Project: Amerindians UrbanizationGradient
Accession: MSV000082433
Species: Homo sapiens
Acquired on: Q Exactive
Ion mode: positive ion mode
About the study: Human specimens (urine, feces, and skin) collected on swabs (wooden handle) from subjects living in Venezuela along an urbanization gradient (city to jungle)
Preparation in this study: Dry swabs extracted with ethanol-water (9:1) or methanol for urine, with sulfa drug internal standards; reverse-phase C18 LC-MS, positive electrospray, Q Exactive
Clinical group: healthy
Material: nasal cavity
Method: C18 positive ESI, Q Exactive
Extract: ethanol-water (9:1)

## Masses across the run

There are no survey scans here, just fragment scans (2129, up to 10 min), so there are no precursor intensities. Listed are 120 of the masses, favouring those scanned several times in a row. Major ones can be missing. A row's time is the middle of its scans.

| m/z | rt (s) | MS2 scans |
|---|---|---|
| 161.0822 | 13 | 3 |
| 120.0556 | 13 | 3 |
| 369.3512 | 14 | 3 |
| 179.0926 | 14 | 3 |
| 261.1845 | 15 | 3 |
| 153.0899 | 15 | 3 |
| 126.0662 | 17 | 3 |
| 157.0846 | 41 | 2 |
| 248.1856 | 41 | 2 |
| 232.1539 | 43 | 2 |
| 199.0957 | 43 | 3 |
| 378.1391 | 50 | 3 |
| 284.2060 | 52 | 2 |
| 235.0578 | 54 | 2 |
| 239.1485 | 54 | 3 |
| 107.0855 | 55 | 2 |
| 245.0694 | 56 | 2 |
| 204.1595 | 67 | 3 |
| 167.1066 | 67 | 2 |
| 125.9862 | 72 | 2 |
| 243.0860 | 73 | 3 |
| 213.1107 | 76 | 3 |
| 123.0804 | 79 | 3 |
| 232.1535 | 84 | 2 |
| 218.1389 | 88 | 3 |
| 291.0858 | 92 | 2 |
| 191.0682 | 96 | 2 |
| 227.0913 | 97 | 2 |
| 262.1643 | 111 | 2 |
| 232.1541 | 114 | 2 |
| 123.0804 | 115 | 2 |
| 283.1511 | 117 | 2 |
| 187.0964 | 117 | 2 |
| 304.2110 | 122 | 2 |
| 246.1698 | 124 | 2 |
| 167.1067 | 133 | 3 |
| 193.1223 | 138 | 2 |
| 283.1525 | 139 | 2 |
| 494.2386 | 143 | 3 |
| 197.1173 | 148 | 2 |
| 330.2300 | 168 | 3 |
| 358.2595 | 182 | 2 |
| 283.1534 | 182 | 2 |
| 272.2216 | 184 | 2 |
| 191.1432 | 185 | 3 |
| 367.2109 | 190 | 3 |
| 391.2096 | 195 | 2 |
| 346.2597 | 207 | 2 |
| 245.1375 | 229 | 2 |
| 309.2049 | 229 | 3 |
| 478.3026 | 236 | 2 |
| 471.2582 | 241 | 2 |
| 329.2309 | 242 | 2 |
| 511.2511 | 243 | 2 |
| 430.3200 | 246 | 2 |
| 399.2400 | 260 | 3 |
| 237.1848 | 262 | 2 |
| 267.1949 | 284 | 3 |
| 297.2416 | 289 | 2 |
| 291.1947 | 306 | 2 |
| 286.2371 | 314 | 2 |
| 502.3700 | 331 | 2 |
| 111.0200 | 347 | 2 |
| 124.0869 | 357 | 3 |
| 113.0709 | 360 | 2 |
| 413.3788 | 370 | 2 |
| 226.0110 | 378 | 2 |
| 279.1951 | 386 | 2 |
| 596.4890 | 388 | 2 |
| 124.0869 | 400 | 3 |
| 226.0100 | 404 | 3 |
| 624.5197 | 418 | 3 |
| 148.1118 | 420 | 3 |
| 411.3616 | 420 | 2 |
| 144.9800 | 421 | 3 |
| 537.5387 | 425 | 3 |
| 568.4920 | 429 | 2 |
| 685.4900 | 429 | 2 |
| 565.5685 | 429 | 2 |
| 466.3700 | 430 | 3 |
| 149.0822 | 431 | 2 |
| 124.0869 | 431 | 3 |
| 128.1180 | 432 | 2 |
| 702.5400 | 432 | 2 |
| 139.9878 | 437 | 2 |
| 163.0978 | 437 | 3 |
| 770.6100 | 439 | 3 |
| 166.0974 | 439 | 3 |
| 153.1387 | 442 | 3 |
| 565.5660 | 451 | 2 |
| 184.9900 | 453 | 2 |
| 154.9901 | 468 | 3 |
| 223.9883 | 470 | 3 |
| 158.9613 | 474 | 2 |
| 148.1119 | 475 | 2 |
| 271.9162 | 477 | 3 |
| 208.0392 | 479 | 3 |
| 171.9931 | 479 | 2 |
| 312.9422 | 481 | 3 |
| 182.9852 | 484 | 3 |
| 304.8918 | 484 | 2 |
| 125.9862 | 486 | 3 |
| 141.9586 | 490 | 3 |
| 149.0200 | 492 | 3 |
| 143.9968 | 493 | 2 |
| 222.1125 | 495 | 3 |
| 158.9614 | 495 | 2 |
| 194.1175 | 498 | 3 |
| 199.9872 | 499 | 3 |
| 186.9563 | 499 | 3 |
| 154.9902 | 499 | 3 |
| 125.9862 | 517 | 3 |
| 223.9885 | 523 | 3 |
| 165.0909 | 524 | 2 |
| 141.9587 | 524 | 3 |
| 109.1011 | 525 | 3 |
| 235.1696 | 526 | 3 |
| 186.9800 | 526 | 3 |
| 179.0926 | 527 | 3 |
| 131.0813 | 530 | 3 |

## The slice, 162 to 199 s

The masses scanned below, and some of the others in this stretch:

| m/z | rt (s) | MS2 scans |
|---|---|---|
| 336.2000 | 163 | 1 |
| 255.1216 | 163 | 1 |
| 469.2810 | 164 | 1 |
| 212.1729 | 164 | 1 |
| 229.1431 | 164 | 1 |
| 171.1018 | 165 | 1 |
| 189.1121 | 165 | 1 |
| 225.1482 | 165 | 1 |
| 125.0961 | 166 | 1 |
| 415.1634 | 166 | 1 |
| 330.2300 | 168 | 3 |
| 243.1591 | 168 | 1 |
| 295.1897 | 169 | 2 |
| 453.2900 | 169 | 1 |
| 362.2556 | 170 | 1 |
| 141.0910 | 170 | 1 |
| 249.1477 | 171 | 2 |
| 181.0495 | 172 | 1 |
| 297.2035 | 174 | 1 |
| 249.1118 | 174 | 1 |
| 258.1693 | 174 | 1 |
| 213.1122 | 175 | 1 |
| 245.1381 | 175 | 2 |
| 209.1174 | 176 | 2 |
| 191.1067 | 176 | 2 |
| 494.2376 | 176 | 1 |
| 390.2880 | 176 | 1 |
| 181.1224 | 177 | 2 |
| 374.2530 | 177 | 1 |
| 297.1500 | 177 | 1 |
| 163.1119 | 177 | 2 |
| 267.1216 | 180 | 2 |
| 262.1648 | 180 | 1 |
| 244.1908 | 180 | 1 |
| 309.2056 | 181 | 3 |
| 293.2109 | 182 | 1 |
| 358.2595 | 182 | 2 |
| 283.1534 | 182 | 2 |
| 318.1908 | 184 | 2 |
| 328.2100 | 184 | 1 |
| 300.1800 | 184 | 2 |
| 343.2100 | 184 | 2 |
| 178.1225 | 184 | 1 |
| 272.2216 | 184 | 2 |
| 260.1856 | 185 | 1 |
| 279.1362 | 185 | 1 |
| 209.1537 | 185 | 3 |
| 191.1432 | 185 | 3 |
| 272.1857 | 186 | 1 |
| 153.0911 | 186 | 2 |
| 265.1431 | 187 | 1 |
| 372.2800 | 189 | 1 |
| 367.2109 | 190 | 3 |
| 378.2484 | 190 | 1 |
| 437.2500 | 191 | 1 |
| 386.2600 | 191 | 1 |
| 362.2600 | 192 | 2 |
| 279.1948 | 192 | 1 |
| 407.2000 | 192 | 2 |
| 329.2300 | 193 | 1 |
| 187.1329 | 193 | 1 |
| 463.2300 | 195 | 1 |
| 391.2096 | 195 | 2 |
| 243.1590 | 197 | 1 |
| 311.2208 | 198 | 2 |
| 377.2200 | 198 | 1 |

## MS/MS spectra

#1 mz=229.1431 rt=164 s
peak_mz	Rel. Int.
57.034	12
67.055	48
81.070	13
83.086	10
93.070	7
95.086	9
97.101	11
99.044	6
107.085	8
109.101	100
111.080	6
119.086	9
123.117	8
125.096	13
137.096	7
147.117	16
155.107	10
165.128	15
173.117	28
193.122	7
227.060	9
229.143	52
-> Likely formula C12H20O4 ([M+H]+, ion C12H21O4+). Confidence 0.92.
Peaks:
  229.143 precursor
  193.122 C12H17O2+
  173.117 C9H17O3+
  165.128 C11H17O+
  155.107 C9H15O2+
  147.117 C11H15+
  137.096 C9H13O+
  123.117 C9H15+
  119.086 C9H11+
  111.080 C7H11O+
  109.101 C8H13+
  107.085 C8H11+
  99.044 C5H7O2+
  97.101 C7H13+
  95.086 C7H11+
  93.070 C7H9+
  83.086 C6H11+
  81.070 C6H9+
  67.055 C5H7+
  57.034 C3H5O+

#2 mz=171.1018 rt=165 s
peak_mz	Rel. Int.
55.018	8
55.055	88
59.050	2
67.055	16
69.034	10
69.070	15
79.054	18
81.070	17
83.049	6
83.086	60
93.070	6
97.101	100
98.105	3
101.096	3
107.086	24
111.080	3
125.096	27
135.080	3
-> Ion formula C9H15O3+; adduct and structure open. Confidence 1.00. Likely class: Lactones.
Peaks:
  107.086 C8H11+
  97.101 C7H13+
  93.070 C7H9+
  83.086 C6H11+
  83.049 C5H7O+
  81.070 C6H9+
  79.054 C6H7+
  69.070 C5H9+
  69.034 C4H5O+
  67.055 C5H7+
  55.055 C4H7+
  55.018 C3H3O+

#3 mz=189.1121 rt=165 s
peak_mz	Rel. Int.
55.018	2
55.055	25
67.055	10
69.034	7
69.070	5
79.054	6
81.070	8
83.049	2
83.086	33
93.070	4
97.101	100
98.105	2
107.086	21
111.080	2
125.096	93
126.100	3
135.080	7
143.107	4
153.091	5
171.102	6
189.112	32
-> Ion formula C9H17O4+; adduct and structure open. Confidence 1.00. Likely class: Fatty Acyls.
Peaks:
  189.112 precursor
  171.102 C9H15O3+
  153.091 C9H13O2+
  143.107 C8H15O2+
  107.086 C8H11+
  97.101 C7H13+
  93.070 C7H9+
  83.086 C6H11+
  81.070 C6H9+
  79.054 C6H7+
  69.070 C5H9+
  69.034 C4H5O+
  67.055 C5H7+
  55.055 C4H7+

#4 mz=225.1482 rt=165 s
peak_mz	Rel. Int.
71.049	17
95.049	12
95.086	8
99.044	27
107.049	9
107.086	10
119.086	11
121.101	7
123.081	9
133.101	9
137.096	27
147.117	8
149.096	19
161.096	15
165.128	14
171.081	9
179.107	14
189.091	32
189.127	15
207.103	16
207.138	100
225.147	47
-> Likely formula C13H20O3 ([M+H]+, ion C13H21O3+). Confidence 0.93.
Peaks:
  225.147 precursor
  207.138 C13H19O2+
  189.127 C13H17O+
  179.107 C11H15O2+
  165.128 C11H17O+
  161.096 C11H13O+
  149.096 C10H13O+
  147.117 C11H15+
  137.096 C9H13O+
  119.086 C9H11+
  107.086 C8H11+
  107.049 C7H7O+
  99.044 C5H7O2+
  95.086 C7H11+
  95.049 C6H7O+
  71.049 C4H7O+

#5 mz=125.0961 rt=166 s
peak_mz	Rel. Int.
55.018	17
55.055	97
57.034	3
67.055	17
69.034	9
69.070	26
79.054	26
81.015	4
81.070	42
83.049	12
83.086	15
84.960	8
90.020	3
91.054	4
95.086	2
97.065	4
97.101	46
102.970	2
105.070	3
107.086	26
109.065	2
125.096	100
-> Ion formula C8H13O+; adduct and structure open. Confidence 1.00.
Peaks:
  107.086 C8H11+
  97.101 C7H13+
  91.054 C7H7+
  83.086 C6H11+
  83.049 C5H7O+
  81.070 C6H9+
  79.054 C6H7+
  69.070 C5H9+
  69.034 C4H5O+
  67.055 C5H7+
  55.055 C4H7+
  55.018 C3H3O+

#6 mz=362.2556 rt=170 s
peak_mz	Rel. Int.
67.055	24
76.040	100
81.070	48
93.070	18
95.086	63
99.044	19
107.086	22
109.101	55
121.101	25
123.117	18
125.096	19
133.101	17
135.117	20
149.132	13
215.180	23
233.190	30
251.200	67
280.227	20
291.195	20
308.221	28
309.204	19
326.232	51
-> Likely formula C18H35NO6 ([M+H]+, ion C18H36NO6+). Confidence 0.91.
Ranked candidates for C18H35NO6 [M+H]+:
  O=C(O)CNC(=O)CCCCCCCC(O)C(O)CCCCCCO (in silico): 0.13
  something else: 0.87
Peaks:
  326.232 C18H32NO4+
  308.221 C18H30NO3+
  291.195 C18H27O3+
  280.227 C17H30NO2+
  251.200 C16H27O2+
  233.190 C16H25O+
  215.180 C16H23+
  149.132 C11H17+
  135.117 C10H15+
  123.117 C9H15+
  109.101 C8H13+
  107.086 C8H11+
  99.044 C5H7O2+
  95.086 C7H11+
  93.070 C7H9+
  81.070 C6H9+
  76.040 C2H6NO2+
  67.055 C5H7+

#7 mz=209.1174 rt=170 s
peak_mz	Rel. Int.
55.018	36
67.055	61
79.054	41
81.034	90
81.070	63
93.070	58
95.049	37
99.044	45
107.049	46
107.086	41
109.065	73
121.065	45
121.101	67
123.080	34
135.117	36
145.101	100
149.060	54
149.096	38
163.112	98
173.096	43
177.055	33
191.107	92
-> Ion formula C12H17O3+; adduct and structure open. Confidence 1.00.
Peaks:
  191.107 C12H15O2+
  173.096 C12H13O+
  163.112 C11H15O+
  149.096 C10H13O+
  149.060 C9H9O2+
  145.101 C11H13+
  135.117 C10H15+
  121.065 C8H9O+
  109.065 C7H9O+
  107.086 C8H11+
  107.049 C7H7O+
  99.044 C5H7O2+
  95.049 C6H7O+
  93.070 C7H9+
  81.070 C6H9+
  81.034 C5H5O+
  79.054 C6H7+
  67.055 C5H7+
  55.018 C3H3O+

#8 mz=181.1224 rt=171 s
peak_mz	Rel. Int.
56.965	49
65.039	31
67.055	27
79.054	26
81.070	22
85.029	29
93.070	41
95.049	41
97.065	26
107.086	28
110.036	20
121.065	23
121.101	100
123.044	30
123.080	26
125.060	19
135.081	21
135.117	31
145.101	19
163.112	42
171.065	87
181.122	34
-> Ion formula C11H17O2+; adduct and structure open. Confidence 1.00.
Peaks:
  181.122 precursor
  163.112 C11H15O+
  145.101 C11H13+
  135.117 C10H15+
  125.060 C7H9O2+
  123.044 C7H7O2+
  121.065 C8H9O+
  110.036 C6H6O2+•
  107.086 C8H11+
  97.065 C6H9O+
  95.049 C6H7O+
  93.070 C7H9+
  85.029 C4H5O2+
  81.070 C6H9+
  79.054 C6H7+
  67.055 C5H7+
  65.039 C5H5+

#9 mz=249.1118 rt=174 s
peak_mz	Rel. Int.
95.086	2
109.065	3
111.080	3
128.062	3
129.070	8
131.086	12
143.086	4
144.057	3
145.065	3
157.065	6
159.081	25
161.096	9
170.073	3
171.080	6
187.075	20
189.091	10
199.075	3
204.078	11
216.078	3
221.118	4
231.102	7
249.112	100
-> Ion formula C14H17O4+; adduct and structure open. Confidence 1.00.
Peaks:
  249.112 precursor
  231.102 C14H15O3+
  221.118 C13H17O3+
  216.078 C13H12O3+•
  204.078 C12H12O3+•
  199.075 C13H11O2+
  189.091 C12H13O2+
  187.075 C12H11O2+
  171.080 C12H11O+
  170.073 C12H10O+•
  161.096 C11H13O+
  159.081 C11H11O+
  157.065 C11H9O+
  145.065 C10H9O+
  144.057 C10H8O+•
  143.086 C11H11+
  131.086 C10H11+
  129.070 C10H9+
  128.062 C10H8+•
  111.080 C7H11O+
  109.065 C7H9O+
  95.086 C7H11+

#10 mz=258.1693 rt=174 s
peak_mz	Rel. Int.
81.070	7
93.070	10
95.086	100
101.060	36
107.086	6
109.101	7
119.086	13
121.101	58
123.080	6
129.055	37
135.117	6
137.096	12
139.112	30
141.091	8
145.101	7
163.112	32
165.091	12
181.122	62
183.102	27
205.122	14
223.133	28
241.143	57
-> Ion formula C13H24NO4+; adduct and structure open. Confidence 1.00.
Peaks:
  241.143 C13H21O4+
  223.133 C13H19O3+
  205.122 C13H17O2+
  183.102 C10H15O3+
  181.122 C11H17O2+
  165.091 C10H13O2+
  163.112 C11H15O+
  145.101 C11H13+
  141.091 C8H13O2+
  139.112 C9H15O+
  137.096 C9H13O+
  135.117 C10H15+
  129.055 C6H9O3+
  119.086 C9H11+
  109.101 C8H13+
  107.086 C8H11+
  101.060 C5H9O2+
  95.086 C7H11+
  93.070 C7H9+
  81.070 C6H9+

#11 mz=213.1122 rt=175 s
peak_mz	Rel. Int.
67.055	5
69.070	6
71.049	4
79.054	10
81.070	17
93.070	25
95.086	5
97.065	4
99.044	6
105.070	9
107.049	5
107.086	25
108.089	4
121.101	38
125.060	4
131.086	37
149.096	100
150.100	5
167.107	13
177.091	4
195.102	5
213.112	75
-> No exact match. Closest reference: FA 12:2;O2 ([M+H]+ 229.1434), shifted by -16.0313 (-CH4). So [M+H]+ of C11H16O4. The link is tentative.
Peaks:
  213.112 precursor
  177.091 C11H13O2+
  167.107 C10H15O2+
  149.096 C10H13O+
  131.086 C10H11+
  125.060 C7H9O2+
  107.086 C8H11+
  107.049 C7H7O+
  105.070 C8H9+
  97.065 C6H9O+
  95.086 C7H11+
  93.070 C7H9+
  81.070 C6H9+
  79.054 C6H7+
  71.049 C4H7O+
  69.070 C5H9+
  67.055 C5H7+

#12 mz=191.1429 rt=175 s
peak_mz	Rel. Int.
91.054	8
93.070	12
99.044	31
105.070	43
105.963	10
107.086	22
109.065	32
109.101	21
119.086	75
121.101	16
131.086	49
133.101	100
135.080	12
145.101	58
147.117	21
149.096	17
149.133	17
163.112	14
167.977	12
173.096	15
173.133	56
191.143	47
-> Ion formula C13H19O+; adduct and structure open. Confidence 1.00.
Peaks:
  191.143 precursor
  173.133 C13H17+
  163.112 C11H15O+
  149.133 C11H17+
  149.096 C10H13O+
  147.117 C11H15+
  145.101 C11H13+
  131.086 C10H11+
  119.086 C9H11+
  109.101 C8H13+
  109.065 C7H9O+
  107.086 C8H11+
  105.070 C8H9+
  93.070 C7H9+
  91.054 C7H7+

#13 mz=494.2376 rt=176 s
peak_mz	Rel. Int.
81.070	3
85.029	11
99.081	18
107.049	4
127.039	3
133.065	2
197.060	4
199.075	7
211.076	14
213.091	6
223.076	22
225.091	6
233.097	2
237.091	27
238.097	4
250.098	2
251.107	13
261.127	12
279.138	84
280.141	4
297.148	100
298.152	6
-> Likely formula C25H32O9 ([M+NH4]+, ion C25H36NO9+). Confidence 0.99.
Peaks:
  297.148 C19H21O3+
  261.127 C19H17O+
  251.107 C17H15O2+
  237.091 C16H13O2+
  225.091 C15H13O2+
  223.076 C15H11O2+
  213.091 C14H13O2+
  211.076 C14H11O2+
  199.075 C13H11O2+
  99.081 C6H11O+
  85.029 C4H5O2+

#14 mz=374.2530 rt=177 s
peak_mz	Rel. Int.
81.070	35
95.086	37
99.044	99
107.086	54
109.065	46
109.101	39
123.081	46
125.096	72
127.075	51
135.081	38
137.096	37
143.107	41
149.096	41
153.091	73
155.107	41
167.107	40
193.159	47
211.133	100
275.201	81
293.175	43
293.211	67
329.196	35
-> Likely formula C19H32O6 ([M+NH4]+, ion C19H36NO6+). Confidence 0.90.
Peaks:
  329.196 C17H29O6+
  293.211 C18H29O3+
  293.175 C17H25O4+
  275.201 C18H27O2+
  211.133 C12H19O3+
  193.159 C13H21O+
  167.107 C10H15O2+
  155.107 C9H15O2+
  153.091 C9H13O2+
  149.096 C10H13O+
  143.107 C8H15O2+
  137.096 C9H13O+
  127.075 C7H11O2+
  109.101 C8H13+
  109.065 C7H9O+
  107.086 C8H11+
  99.044 C5H7O2+
  95.086 C7H11+
  81.070 C6H9+

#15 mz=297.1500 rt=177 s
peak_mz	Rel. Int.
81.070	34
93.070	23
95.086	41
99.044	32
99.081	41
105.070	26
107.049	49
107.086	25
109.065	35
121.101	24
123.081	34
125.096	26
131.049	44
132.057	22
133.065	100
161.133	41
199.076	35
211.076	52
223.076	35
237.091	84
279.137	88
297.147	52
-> Likely formula C19H20O3 ([M+H]+, ion C19H21O3+). Confidence 0.96.
Peaks:
  297.147 precursor
  279.137 C19H19O2+
  237.091 C16H13O2+
  223.076 C15H11O2+
  211.076 C14H11O2+
  199.076 C13H11O2+
  161.133 C12H17+
  133.065 C9H9O+
  132.057 C9H8O+•
  131.049 C9H7O+
  109.065 C7H9O+
  107.086 C8H11+
  107.049 C7H7O+
  105.070 C8H9+
  99.081 C6H11O+
  99.044 C5H7O2+
  95.086 C7H11+
  93.070 C7H9+
  81.070 C6H9+

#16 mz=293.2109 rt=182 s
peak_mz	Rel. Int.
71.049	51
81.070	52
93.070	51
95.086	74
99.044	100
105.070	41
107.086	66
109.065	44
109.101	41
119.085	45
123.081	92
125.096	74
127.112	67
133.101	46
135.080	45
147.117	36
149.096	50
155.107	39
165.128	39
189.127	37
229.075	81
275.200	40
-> Ion formula C18H29O3+; adduct and structure open. Confidence 1.00.
Peaks:
  275.200 C18H27O2+
  189.127 C13H17O+
  165.128 C11H17O+
  155.107 C9H15O2+
  149.096 C10H13O+
  147.117 C11H15+
  127.112 C8H15O+
  119.085 C9H11+
  109.101 C8H13+
  109.065 C7H9O+
  107.086 C8H11+
  105.070 C8H9+
  99.044 C5H7O2+
  95.086 C7H11+
  93.070 C7H9+
  81.070 C6H9+
  71.049 C4H7O+

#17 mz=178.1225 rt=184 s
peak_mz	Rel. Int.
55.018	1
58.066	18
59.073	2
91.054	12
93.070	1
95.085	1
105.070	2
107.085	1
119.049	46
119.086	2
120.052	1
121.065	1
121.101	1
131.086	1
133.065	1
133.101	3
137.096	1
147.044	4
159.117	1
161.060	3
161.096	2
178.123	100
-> Ion formula C11H16NO+; adduct and structure open. Confidence 1.00.
Ranked candidates for C11H16NO [M]+:
  (2-formylphenyl)methyl-trimethylazanium, C[N+](C)(C)Cc1ccccc1C=O: 0.16
  trimethyl(phenacyl)azanium, C[N+](C)(C)CC(=O)c1ccccc1: 0.09
  (3-formylphenyl)methyl-trimethylazanium, C[N+](C)(C)Cc1cccc(C=O)c1: 0.06
  something else: 0.69
Peaks:
  178.123 precursor
  119.086 C9H11+
  119.049 C8H7O+
  105.070 C8H9+
  91.054 C7H7+
  58.066 C3H8N+

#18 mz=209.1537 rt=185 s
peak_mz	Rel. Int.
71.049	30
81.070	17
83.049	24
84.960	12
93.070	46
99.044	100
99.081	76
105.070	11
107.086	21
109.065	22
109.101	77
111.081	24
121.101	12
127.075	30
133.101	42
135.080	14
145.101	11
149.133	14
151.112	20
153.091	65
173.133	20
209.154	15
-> Ion formula C13H21O2+; adduct and structure open. Confidence 1.00.
Peaks:
  209.154 precursor
  173.133 C13H17+
  153.091 C9H13O2+
  151.112 C10H15O+
  149.133 C11H17+
  145.101 C11H13+
  127.075 C7H11O2+
  111.081 C7H11O+
  109.101 C8H13+
  109.065 C7H9O+
  107.086 C8H11+
  105.070 C8H9+
  99.081 C6H11O+
  99.044 C5H7O2+
  93.070 C7H9+
  83.049 C5H7O+
  81.070 C6H9+
  71.049 C4H7O+

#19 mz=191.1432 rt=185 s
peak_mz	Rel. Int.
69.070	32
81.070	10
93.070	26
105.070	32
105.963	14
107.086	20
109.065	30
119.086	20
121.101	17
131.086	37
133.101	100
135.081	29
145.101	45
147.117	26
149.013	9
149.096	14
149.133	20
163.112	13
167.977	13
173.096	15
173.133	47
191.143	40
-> Ion formula C13H19O+; adduct and structure open. Confidence 1.00.
Peaks:
  191.143 precursor
  173.133 C13H17+
  163.112 C11H15O+
  149.133 C11H17+
  149.096 C10H13O+
  147.117 C11H15+
  145.101 C11H13+
  131.086 C10H11+
  119.086 C9H11+
  109.065 C7H9O+
  107.086 C8H11+
  105.070 C8H9+
  93.070 C7H9+
  81.070 C6H9+
  69.070 C5H9+

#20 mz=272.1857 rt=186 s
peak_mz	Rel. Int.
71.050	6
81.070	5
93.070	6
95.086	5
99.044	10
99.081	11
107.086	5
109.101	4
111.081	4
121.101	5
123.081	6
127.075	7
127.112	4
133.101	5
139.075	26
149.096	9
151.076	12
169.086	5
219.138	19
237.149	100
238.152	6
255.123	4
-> Likely formula C14H22O4 ([M+NH4]+, ion C14H26NO4+). Confidence 0.98.
Ranked candidates for C14H22O4 [M+NH4]+:
  tetradecane-2,5,8,11-tetrone, CCCC(=O)CCC(=O)CCC(=O)CCC(C)=O: 0.15
  something else: 0.85
Peaks:
  237.149 C14H21O3+
  219.138 C14H19O2+
  169.086 C9H13O3+
  149.096 C10H13O+
  139.075 C8H11O2+
  127.112 C8H15O+
  127.075 C7H11O2+
  111.081 C7H11O+
  109.101 C8H13+
  107.086 C8H11+
  99.081 C6H11O+
  99.044 C5H7O2+
  95.086 C7H11+
  93.070 C7H9+
  81.070 C6H9+
  71.050 C4H7O+

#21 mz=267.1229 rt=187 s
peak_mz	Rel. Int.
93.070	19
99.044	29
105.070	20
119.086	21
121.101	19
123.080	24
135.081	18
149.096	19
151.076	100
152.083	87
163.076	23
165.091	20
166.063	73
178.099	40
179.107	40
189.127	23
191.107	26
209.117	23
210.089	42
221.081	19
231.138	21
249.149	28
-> Ion formula C14H19O5+; adduct and structure open. Confidence 0.97.
Peaks:
  221.081 C12H13O4+
  210.089 C11H14O4+•
  209.117 C12H17O3+
  191.107 C12H15O2+
  189.127 C13H17O+
  179.107 C11H15O2+
  178.099 C11H14O2+•
  166.063 C9H10O3+•
  165.091 C10H13O2+
  163.076 C10H11O2+
  152.083 C9H12O2+•
  151.076 C9H11O2+
  149.096 C10H13O+
  119.086 C9H11+
  105.070 C8H9+
  99.044 C5H7O2+
  93.070 C7H9+

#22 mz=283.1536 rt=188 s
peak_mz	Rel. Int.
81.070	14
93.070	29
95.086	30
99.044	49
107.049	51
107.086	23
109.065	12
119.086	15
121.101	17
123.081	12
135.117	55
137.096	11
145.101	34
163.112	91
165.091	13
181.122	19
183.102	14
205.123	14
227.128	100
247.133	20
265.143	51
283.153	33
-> Ion formula C15H23O5+; adduct and structure open. Another ion of the same compound would help confirm this. Confidence 0.97.
Peaks:
  283.153 precursor
  265.143 C15H21O4+
  247.133 C15H19O3+
  227.128 C12H19O4+
  205.123 C13H17O2+
  183.102 C10H15O3+
  181.122 C11H17O2+
  165.091 C10H13O2+
  163.112 C11H15O+
  145.101 C11H13+
  137.096 C9H13O+
  135.117 C10H15+
  119.086 C9H11+
  109.065 C7H9O+
  107.086 C8H11+
  107.049 C7H7O+
  99.044 C5H7O2+
  95.086 C7H11+
  93.070 C7H9+
  81.070 C6H9+

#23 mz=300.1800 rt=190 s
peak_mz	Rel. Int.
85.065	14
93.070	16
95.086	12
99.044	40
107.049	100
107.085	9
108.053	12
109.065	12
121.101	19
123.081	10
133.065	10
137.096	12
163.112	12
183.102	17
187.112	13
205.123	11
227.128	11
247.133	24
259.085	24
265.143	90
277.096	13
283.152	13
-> Likely formula C15H22O5 ([M+NH4]+, ion C15H26NO5+). Confidence 0.98.
Peaks:
  265.143 C15H21O4+
  247.133 C15H19O3+
  227.128 C12H19O4+
  205.123 C13H17O2+
  187.112 C13H15O+
  183.102 C10H15O3+
  163.112 C11H15O+
  137.096 C9H13O+
  133.065 C9H9O+
  109.065 C7H9O+
  107.085 C8H11+
  107.049 C7H7O+
  99.044 C5H7O2+
  95.086 C7H11+
  93.070 C7H9+
  85.065 C5H9O+

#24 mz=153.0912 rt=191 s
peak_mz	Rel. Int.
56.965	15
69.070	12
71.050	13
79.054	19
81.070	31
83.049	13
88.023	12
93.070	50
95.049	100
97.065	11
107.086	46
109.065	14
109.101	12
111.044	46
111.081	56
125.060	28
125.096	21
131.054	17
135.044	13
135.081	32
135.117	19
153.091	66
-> Ion formula C9H13O2+; adduct and structure open. Confidence 1.00.
Peaks:
  153.091 precursor
  125.060 C7H9O2+
  111.081 C7H11O+
  111.044 C6H7O2+
  109.101 C8H13+
  109.065 C7H9O+
  107.086 C8H11+
  97.065 C6H9O+
  95.049 C6H7O+
  93.070 C7H9+
  83.049 C5H7O+
  81.070 C6H9+
  79.054 C6H7+
  71.050 C4H7O+
  69.070 C5H9+

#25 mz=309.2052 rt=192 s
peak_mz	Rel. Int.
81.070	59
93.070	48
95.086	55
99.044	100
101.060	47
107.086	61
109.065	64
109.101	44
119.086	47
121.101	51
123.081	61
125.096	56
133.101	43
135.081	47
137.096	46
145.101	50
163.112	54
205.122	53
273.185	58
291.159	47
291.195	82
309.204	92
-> Ion formula C18H29O4+; adduct and structure open. Confidence 1.00.
Peaks:
  309.204 precursor
  291.195 C18H27O3+
  273.185 C18H25O2+
  205.122 C13H17O2+
  163.112 C11H15O+
  145.101 C11H13+
  137.096 C9H13O+
  119.086 C9H11+
  109.101 C8H13+
  109.065 C7H9O+
  107.086 C8H11+
  101.060 C5H9O2+
  99.044 C5H7O2+
  95.086 C7H11+
  93.070 C7H9+
  81.070 C6H9+

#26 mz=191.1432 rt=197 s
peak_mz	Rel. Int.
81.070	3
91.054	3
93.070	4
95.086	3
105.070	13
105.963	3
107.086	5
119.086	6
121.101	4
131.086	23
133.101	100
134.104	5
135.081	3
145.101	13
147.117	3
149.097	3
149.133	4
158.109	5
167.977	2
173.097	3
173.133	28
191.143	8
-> Ion formula C13H19O+; adduct and structure open. Confidence 1.00.
Peaks:
  191.143 precursor
  173.133 C13H17+
  149.133 C11H17+
  145.101 C11H13+
  131.086 C10H11+
  119.086 C9H11+
  107.086 C8H11+
  105.070 C8H9+

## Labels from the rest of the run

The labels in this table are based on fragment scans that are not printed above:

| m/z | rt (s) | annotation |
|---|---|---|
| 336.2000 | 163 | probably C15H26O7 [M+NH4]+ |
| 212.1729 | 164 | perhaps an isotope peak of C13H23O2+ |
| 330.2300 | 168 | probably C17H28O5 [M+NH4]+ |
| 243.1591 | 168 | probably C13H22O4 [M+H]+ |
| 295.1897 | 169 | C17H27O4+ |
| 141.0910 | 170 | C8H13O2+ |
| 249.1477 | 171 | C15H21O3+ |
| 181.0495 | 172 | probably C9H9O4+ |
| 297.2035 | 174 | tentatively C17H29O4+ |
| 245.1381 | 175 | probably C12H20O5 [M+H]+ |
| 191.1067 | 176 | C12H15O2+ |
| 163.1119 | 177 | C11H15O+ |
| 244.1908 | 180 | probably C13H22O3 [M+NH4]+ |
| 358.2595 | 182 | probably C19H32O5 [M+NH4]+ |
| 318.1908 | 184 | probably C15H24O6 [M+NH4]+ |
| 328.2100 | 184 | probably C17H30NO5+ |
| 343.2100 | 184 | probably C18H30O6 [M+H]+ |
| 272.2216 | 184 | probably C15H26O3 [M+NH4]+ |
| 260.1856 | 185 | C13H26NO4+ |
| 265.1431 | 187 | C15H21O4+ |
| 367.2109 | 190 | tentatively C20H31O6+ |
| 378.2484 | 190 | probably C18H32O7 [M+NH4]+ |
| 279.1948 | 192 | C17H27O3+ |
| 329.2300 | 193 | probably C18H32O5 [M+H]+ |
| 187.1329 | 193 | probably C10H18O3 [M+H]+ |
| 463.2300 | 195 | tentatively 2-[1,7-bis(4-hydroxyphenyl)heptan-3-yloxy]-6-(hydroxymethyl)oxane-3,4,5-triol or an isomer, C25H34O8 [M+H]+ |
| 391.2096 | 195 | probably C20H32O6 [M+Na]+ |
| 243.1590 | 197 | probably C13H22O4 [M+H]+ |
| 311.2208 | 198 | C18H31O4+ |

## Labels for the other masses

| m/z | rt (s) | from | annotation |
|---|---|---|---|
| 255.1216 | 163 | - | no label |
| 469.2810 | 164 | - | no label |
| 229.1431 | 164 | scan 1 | probably C12H20O4 [M+H]+ |
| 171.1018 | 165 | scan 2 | C9H15O3+ |
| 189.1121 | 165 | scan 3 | C9H17O4+ |
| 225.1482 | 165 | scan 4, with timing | probably [M+H-H2O]+ of the molecule that gives 243.1591 (C13H22O4) |
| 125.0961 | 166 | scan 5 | C8H13O+ |
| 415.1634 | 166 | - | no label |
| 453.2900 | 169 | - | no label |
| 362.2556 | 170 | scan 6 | probably C18H35NO6 [M+H]+ |
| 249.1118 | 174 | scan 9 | C14H17O4+ |
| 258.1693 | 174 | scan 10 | C13H24NO4+ |
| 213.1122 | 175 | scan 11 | probably C11H16O4 [M+H]+ |
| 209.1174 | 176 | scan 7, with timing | probably [M+H-2H2O]+ of the molecule that gives 245.1381 (C12H20O5) |
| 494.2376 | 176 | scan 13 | probably C25H32O9 [M+NH4]+ |
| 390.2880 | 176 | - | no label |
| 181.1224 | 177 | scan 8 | C11H17O2+ |
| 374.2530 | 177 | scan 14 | probably C19H32O6 [M+NH4]+ |
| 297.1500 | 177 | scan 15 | probably C19H20O3 [M+H]+ |
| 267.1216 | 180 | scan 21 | C14H19O5+ |
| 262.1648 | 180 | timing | probably [M+NH4]+ of the molecule that gives 245.1381 (C12H20O5) |
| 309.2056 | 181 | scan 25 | C18H29O4+ |
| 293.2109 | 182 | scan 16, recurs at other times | C18H29O3+ (perhaps background, or a peak's tail) |
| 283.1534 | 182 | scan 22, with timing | probably [M+H-H2O]+ of the molecule that gives 318.1908 (C15H24O6) |
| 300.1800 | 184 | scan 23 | probably C15H22O5 [M+NH4]+ |
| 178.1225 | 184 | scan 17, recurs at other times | C11H16NO+ (perhaps background, or a peak's tail) |
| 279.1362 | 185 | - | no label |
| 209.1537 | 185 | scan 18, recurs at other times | C13H21O2+ (perhaps background, or a peak's tail) |
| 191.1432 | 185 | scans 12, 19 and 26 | C13H19O+ |
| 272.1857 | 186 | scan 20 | probably C14H22O4 [M+NH4]+ |
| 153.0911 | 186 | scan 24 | C9H13O2+ |
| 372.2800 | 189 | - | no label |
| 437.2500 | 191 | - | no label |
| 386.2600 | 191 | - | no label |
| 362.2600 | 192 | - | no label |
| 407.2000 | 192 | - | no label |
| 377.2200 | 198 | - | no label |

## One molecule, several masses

- At 168 s, 2 masses probably come from one molecule, C13H22O4: 243.1591 [M+H]+ and 225.1482 [M+H-H2O]+.
- At 175 s, 3 masses probably come from one molecule, C12H20O5: 245.1381 [M+H]+, 262.1648 [M+NH4]+ and 209.1174 [M+H-2H2O]+.
- At 184 s, 2 masses probably come from one molecule, C15H24O6: 318.1908 [M+NH4]+ and 283.1534 [M+H-H2O]+.